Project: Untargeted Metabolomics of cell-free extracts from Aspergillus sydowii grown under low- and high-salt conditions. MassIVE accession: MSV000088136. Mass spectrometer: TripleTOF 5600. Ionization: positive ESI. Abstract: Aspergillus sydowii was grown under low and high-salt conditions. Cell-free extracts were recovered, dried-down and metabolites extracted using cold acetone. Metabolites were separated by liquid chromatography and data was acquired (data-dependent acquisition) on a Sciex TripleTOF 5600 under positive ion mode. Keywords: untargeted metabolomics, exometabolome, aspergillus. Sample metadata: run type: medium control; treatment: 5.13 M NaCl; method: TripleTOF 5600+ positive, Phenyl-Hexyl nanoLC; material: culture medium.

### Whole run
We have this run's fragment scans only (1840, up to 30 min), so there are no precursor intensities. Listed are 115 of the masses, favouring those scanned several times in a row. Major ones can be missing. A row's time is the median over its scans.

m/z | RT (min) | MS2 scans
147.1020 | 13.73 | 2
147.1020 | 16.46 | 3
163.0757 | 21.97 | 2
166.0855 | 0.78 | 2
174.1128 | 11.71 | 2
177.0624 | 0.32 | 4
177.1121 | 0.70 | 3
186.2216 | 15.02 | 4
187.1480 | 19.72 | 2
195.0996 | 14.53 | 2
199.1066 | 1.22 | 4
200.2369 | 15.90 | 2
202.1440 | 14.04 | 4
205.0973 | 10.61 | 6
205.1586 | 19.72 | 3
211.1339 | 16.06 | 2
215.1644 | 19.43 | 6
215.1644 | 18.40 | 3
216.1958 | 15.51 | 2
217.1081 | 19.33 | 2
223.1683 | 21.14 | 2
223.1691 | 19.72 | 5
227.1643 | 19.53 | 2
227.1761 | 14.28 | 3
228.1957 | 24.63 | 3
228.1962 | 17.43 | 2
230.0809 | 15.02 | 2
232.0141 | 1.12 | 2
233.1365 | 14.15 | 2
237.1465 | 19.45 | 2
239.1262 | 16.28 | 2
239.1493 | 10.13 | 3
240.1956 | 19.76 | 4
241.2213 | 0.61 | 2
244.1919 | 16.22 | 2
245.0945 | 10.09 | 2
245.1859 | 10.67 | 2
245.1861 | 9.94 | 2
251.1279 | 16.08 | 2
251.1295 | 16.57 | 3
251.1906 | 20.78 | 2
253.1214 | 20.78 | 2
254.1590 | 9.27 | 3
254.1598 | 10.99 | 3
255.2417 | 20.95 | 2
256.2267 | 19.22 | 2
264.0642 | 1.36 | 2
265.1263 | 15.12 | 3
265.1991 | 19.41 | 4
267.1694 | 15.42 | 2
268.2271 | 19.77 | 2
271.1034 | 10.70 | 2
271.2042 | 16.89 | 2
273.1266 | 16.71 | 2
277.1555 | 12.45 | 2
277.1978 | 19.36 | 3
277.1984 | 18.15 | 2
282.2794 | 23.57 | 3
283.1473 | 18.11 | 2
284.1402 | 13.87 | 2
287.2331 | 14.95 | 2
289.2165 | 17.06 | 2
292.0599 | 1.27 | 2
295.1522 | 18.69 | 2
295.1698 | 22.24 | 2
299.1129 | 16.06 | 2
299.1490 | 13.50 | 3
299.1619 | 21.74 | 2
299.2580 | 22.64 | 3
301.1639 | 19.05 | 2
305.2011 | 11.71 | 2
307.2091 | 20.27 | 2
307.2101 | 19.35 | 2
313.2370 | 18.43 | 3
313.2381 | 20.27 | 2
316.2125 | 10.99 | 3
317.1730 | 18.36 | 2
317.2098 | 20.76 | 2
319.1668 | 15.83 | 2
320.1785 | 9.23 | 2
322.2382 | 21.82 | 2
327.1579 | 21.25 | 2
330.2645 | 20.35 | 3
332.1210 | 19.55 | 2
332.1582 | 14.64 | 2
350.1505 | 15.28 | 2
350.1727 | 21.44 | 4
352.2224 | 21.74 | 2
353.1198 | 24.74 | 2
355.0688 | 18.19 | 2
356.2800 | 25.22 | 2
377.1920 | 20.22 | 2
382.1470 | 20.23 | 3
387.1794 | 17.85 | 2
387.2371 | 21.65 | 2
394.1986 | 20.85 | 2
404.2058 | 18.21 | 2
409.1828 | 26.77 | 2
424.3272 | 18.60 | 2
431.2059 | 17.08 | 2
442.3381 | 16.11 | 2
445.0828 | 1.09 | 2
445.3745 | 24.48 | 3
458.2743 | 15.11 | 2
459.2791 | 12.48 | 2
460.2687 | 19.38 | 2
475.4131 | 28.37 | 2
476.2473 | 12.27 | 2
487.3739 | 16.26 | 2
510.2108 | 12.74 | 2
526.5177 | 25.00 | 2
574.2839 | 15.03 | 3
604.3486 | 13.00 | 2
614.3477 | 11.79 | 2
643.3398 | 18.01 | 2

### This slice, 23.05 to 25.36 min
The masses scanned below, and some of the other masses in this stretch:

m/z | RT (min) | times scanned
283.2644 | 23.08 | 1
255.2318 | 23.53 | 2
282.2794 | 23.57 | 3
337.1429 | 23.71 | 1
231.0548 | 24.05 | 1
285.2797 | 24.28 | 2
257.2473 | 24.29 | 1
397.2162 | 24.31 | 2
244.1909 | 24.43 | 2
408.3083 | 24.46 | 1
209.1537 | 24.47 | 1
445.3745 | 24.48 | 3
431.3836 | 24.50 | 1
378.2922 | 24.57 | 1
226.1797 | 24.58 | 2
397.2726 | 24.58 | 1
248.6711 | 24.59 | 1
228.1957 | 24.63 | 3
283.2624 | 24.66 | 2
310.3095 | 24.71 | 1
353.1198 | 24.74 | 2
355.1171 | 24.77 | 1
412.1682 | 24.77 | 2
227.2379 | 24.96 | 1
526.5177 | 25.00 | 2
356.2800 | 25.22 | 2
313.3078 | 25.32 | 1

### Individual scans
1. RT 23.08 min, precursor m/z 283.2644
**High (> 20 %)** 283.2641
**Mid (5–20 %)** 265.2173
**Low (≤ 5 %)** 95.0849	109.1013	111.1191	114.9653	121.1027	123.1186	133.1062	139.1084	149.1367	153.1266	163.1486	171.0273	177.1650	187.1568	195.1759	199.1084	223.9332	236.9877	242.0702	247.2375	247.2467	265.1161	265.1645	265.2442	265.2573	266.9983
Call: Ion formula probably C18H35O2+.

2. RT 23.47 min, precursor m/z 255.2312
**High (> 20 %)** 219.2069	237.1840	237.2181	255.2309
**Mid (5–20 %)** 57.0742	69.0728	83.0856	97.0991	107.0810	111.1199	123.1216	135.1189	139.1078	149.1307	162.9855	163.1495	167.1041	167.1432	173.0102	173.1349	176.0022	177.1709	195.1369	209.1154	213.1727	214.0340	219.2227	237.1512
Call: Ion formula C16H31O2+; adduct and structure open.

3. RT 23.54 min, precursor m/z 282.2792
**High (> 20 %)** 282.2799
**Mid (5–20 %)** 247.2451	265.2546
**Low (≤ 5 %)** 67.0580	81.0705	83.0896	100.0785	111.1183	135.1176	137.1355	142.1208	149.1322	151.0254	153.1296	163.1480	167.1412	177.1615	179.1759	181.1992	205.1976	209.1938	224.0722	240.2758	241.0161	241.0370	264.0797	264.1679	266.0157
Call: Ion formula C18H36NO+; adduct and structure open.

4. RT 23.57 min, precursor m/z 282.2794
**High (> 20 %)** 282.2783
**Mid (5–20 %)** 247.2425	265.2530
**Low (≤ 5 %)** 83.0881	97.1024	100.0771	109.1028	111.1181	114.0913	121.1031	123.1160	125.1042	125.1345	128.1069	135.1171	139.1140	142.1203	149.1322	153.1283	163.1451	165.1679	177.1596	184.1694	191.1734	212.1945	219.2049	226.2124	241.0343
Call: Probably FA 18:1 amide, C18H35NO, as [M+H]+.
Assigned peaks: m/z 282.2783 C18H36NO+ (precursor); m/z 265.2530 C18H33O+ (loss of NH3); m/z 247.2425 C18H31+ (loss of H2O + NH3); m/z 184.1694 C11H22NO+ (loss of C7H14); m/z 153.1283 C10H17O+; m/z 149.1322 C11H17+; m/z 135.1171 C10H15+; m/z 128.1069 C7H14NO+; m/z 123.1160 C9H15+; m/z 114.0913 C6H12NO+; m/z 111.1181 C8H15+; m/z 109.1028 C8H13+; m/z 100.0771 C5H10NO+; m/z 97.1024 C7H13+

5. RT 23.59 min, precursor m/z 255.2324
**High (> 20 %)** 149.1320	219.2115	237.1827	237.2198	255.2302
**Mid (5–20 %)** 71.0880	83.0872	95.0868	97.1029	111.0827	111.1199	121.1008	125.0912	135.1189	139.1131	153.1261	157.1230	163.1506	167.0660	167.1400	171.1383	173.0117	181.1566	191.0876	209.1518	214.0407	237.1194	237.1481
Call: Ion formula C16H31O2+; adduct and structure open.
Assigned peaks: m/z 255.2302 C16H31O2+ (precursor); m/z 237.2198 C16H29O+ (loss of H2O); m/z 219.2115 C16H27+ (loss of 2 H2O); m/z 171.1383 C10H19O2+ (loss of C6H12); m/z 157.1230 C9H17O2+ (loss of C7H14); m/z 139.1131 C9H15O+; m/z 121.1008 C9H13+; m/z 97.1029 C7H13+; m/z 95.0868 C7H11+; m/z 83.0872 C6H11+

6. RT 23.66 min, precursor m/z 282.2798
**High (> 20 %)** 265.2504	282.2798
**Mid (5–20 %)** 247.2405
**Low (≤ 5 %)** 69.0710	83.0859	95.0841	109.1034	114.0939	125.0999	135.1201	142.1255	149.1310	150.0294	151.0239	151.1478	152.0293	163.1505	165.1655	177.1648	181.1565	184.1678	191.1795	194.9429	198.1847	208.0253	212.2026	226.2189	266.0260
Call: Likely formula C18H35NO ([M+H]+, ion C18H36NO+).

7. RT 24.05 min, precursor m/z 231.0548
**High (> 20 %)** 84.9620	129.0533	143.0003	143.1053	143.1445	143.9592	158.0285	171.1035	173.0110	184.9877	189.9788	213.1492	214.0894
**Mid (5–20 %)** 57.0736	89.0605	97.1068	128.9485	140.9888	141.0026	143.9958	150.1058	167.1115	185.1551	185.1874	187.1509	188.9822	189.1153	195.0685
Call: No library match. No formula scored well. Fragments with one fitting formula: 89.0605 C4H9O2+. Possible markers: 89.0605 (polyethylene glycol unit).

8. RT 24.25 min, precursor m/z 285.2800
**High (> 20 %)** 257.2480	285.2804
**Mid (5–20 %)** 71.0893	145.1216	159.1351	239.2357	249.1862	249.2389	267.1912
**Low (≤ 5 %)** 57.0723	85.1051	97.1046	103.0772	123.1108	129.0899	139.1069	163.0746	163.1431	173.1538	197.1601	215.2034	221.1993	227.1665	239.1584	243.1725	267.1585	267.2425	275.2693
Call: [M+H]+ of C18H36O2; probably ethyl hexadecanoate, CCCCCCCCCCCCCCCC(=O)OCC or a near isomer. Class: Fatty Acyls.
Structure candidates for C18H36O2 [M+H]+, most likely first: ethyl hexadecanoate, CCCCCCCCCCCCCCCC(=O)OCC: 0.35; stearic acid, CCCCCCCCCCCCCCCCCC(=O)O: 0.06; something else: 0.59
Assigned peaks: m/z 285.2804 C18H37O2+ (precursor); m/z 257.2480 C16H33O2+ (loss of C2H4); m/z 239.2357 C16H31O+ (loss of C2H6O); m/z 145.1216 C8H17O2+

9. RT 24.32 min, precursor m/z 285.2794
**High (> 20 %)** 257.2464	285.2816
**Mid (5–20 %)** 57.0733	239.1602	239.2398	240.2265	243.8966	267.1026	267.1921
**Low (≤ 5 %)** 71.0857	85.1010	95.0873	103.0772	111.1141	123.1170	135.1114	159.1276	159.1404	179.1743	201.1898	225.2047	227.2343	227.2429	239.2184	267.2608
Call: [M+H]+ of C18H36O2; a weak lead is ethyl hexadecanoate, CCCCCCCCCCCCCCCC(=O)OCC or something close to it. Class: Fatty Acyls.
Assigned peaks: m/z 285.2816 C18H37O2+ (precursor); m/z 257.2464 C16H33O2+ (loss of C2H4); m/z 239.2398 C16H31O+ (loss of C2H6O); m/z 85.1010 C6H13+

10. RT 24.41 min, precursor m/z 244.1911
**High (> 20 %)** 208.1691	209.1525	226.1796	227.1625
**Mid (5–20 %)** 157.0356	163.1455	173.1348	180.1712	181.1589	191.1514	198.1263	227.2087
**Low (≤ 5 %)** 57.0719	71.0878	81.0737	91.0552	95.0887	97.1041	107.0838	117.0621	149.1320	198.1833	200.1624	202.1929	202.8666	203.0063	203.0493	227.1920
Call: Likely formula C13H25NO3 ([M+H]+, ion C13H26NO3+).
Structure candidates for C13H25NO3 [M+H]+, most likely first: N-Undecanoylglycine, CCCCCCCCCCC(=O)NCC(=O)O: 0.32; something else: 0.68
Assigned peaks: m/z 227.1625 C13H23O3+ (loss of NH3); m/z 226.1796 C13H24NO2+ (loss of H2O); m/z 209.1525 C13H21O2+ (loss of H2O + NH3); m/z 208.1691 C13H22NO+ (loss of 2 H2O); m/z 181.1589 C12H21O+ (loss of CH5NO2)

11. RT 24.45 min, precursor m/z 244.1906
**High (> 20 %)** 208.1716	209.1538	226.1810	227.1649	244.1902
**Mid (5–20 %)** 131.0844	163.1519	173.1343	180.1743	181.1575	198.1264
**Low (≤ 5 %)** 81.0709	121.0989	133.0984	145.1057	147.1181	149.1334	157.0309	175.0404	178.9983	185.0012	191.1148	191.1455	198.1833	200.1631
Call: Likely formula C13H25NO3 ([M+H]+, ion C13H26NO3+).
Assigned peaks: m/z 244.1902 C13H26NO3+ (precursor); m/z 227.1649 C13H23O3+ (loss of NH3); m/z 226.1810 C13H24NO2+ (loss of H2O); m/z 209.1538 C13H21O2+ (loss of H2O + NH3); m/z 208.1716 C13H22NO+ (loss of 2 H2O); m/z 200.1631 C11H22NO2+ (loss of C2H4O); m/z 181.1575 C12H21O+ (loss of CH5NO2); m/z 180.1743 C12H22N+ (loss of CH2O2 + H2O); m/z 173.1343 C13H17+; m/z 131.0844 C10H11+; m/z 81.0709 C6H9+

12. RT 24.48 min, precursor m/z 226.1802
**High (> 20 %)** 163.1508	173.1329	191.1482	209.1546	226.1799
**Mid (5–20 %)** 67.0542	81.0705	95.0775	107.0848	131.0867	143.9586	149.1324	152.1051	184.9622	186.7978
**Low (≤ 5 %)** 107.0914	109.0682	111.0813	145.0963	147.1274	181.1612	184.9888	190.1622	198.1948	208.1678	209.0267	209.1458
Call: Ion formula C13H24NO2+; adduct and structure open. A better scan would help confirm this.
Assigned peaks: m/z 226.1799 C13H24NO2+ (precursor); m/z 209.1546 C13H21O2+ (loss of NH3); m/z 173.1329 C13H17+ (loss of 2 H2O + NH3); m/z 149.1324 C11H17+ (loss of C2H7NO2); m/z 131.0867 C10H11+; m/z 111.0813 C7H11O+; m/z 107.0848 C8H11+; m/z 81.0705 C6H9+; m/z 67.0542 C5H7+

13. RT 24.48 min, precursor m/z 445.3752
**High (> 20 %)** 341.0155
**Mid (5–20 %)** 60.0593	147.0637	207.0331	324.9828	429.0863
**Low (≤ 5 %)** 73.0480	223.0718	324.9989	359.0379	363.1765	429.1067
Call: Likely siloxane background ion.

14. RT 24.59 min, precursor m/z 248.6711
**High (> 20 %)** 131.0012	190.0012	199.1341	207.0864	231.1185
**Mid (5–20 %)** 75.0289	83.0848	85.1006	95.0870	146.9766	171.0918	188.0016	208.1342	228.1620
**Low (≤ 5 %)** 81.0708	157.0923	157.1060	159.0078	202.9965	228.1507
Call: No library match. No formula scored well.

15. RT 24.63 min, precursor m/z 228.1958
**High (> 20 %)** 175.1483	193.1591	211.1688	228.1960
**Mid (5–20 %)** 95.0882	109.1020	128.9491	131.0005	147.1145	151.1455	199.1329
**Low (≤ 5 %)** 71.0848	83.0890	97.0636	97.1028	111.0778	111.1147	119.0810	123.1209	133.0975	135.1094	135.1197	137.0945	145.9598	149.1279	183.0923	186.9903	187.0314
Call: Ion formula C13H26NO2+; adduct and structure open.
Assigned peaks: m/z 228.1960 C13H26NO2+ (precursor); m/z 211.1688 C13H23O2+ (loss of NH3); m/z 193.1591 C13H21O+ (loss of H2O + NH3); m/z 175.1483 C13H19+ (loss of 2 H2O + NH3); m/z 109.1020 C8H13+; m/z 97.1028 C7H13+; m/z 97.0636 C6H9O+; m/z 71.0848 C5H11+

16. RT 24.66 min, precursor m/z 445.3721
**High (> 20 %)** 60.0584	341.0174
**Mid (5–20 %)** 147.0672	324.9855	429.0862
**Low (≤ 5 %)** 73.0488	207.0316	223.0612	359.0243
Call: Likely siloxane background ion.

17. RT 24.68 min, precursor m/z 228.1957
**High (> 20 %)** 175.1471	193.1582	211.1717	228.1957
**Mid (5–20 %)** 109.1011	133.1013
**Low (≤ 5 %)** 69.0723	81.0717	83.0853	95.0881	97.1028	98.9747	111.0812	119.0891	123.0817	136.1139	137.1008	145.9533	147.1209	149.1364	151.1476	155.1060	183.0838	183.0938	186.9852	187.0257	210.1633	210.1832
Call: Ion formula C13H26NO2+; adduct and structure open. Class: Fatty Acyls.
Assigned peaks: m/z 228.1957 C13H26NO2+ (precursor); m/z 211.1717 C13H23O2+ (loss of NH3); m/z 193.1582 C13H21O+ (loss of H2O + NH3); m/z 175.1471 C13H19+ (loss of 2 H2O + NH3); m/z 155.1060 C9H15O2+ (loss of C4H11N); m/z 151.1476 C11H19+ (loss of C2H7NO2); m/z 133.1013 C10H13+; m/z 111.0812 C7H11O+; m/z 109.1011 C8H13+; m/z 97.1028 C7H13+; m/z 83.0853 C6H11+

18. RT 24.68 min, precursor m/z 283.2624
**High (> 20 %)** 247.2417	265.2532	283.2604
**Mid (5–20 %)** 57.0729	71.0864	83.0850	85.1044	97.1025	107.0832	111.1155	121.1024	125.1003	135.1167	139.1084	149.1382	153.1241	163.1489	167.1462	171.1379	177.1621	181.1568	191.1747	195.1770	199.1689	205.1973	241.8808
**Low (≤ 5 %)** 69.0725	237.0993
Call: Ion formula probably C18H35O2+. A better scan would help confirm this.
Assigned peaks: m/z 265.2532 C18H33O+ (loss of H2O); m/z 247.2417 C18H31+ (loss of 2 H2O); m/z 205.1973 C15H25+; m/z 199.1689 C12H23O2+ (loss of C6H12); m/z 171.1379 C10H19O2+; m/z 135.1167 C10H15+; m/z 121.1024 C9H13+; m/z 111.1155 C8H15+; m/z 97.1025 C7H13+; m/z 83.0850 C6H11+; m/z 71.0864 C5H11+

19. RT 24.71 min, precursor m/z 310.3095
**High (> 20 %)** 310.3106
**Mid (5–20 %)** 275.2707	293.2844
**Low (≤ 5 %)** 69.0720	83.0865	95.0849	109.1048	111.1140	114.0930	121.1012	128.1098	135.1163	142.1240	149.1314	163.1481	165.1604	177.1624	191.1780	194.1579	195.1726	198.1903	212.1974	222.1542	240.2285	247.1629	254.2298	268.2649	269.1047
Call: Ion formula probably C20H40NO+. A better scan would help confirm this.

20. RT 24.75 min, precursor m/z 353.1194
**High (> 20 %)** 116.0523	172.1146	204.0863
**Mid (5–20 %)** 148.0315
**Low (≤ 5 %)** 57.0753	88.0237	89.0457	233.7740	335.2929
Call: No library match. Candidate ion formulas, none certain: C16H22ClN4OS+, score 0.14.

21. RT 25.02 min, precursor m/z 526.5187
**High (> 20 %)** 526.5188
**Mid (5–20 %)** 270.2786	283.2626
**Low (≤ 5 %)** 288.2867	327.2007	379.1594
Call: Likely formula C33H67NO3 ([M+H]+, ion C33H68NO3+).
Assigned peaks: m/z 526.5188 C33H68NO3+ (precursor); m/z 283.2626 C18H35O2+; m/z 270.2786 C17H36NO+

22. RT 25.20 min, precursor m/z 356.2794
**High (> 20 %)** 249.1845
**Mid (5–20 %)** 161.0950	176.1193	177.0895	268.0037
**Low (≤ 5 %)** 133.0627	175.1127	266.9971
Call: Ion formula probably C20H38NO4+. A better scan would help confirm this. Some main peaks are unassigned, so the spectrum may be mixed.

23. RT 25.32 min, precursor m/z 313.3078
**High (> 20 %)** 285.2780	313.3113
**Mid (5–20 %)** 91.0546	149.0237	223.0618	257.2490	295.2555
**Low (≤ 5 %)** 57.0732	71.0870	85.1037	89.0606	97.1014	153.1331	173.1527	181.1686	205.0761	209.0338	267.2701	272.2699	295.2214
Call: Likely formula C20H40O2 ([M+H]+, ion C20H41O2+).
Structure candidates for C20H40O2 [M+H]+, most likely first: ethyl stearate, CCCCCCCCCCCCCCCCCC(=O)OCC: 0.20; something else: 0.80
Assigned peaks: m/z 313.3113 C20H41O2+ (precursor); m/z 285.2780 C18H37O2+ (loss of C2H4); m/z 257.2490 C16H33O2+ (loss of C4H8)

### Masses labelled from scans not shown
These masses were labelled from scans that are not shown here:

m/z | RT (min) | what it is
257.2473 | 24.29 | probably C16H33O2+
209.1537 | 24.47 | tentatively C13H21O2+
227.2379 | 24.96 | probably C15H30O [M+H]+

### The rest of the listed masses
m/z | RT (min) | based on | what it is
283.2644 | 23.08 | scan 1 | tentatively C18H35O2+
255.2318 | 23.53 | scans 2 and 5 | probably C16H31O2+
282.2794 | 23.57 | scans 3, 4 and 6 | likely FA 18:1 amide, C18H35NO [M+H]+, usually a lab contaminant
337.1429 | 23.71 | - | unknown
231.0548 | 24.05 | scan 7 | unknown
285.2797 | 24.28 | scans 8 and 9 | likely ethyl hexadecanoate or an isomer, C18H36O2 [M+H]+
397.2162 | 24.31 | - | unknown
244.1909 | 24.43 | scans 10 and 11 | probably C13H25NO3 [M+H]+
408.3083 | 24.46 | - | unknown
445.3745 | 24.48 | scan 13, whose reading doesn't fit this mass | unknown
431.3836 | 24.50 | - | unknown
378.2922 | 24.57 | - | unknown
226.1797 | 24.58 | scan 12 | probably C13H24NO2+
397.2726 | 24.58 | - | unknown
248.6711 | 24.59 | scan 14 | unknown
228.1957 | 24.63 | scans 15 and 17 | C13H26NO2+
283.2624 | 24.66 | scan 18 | tentatively C18H35O2+
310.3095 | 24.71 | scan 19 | tentatively C20H40NO+
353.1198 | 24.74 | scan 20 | unknown
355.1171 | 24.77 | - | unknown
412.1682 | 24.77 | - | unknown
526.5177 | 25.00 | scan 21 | probably C33H67NO3 [M+H]+
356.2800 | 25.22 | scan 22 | tentatively C20H38NO4+ (the spectrum may be mixed)
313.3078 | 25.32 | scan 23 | probably C20H40O2 [M+H]+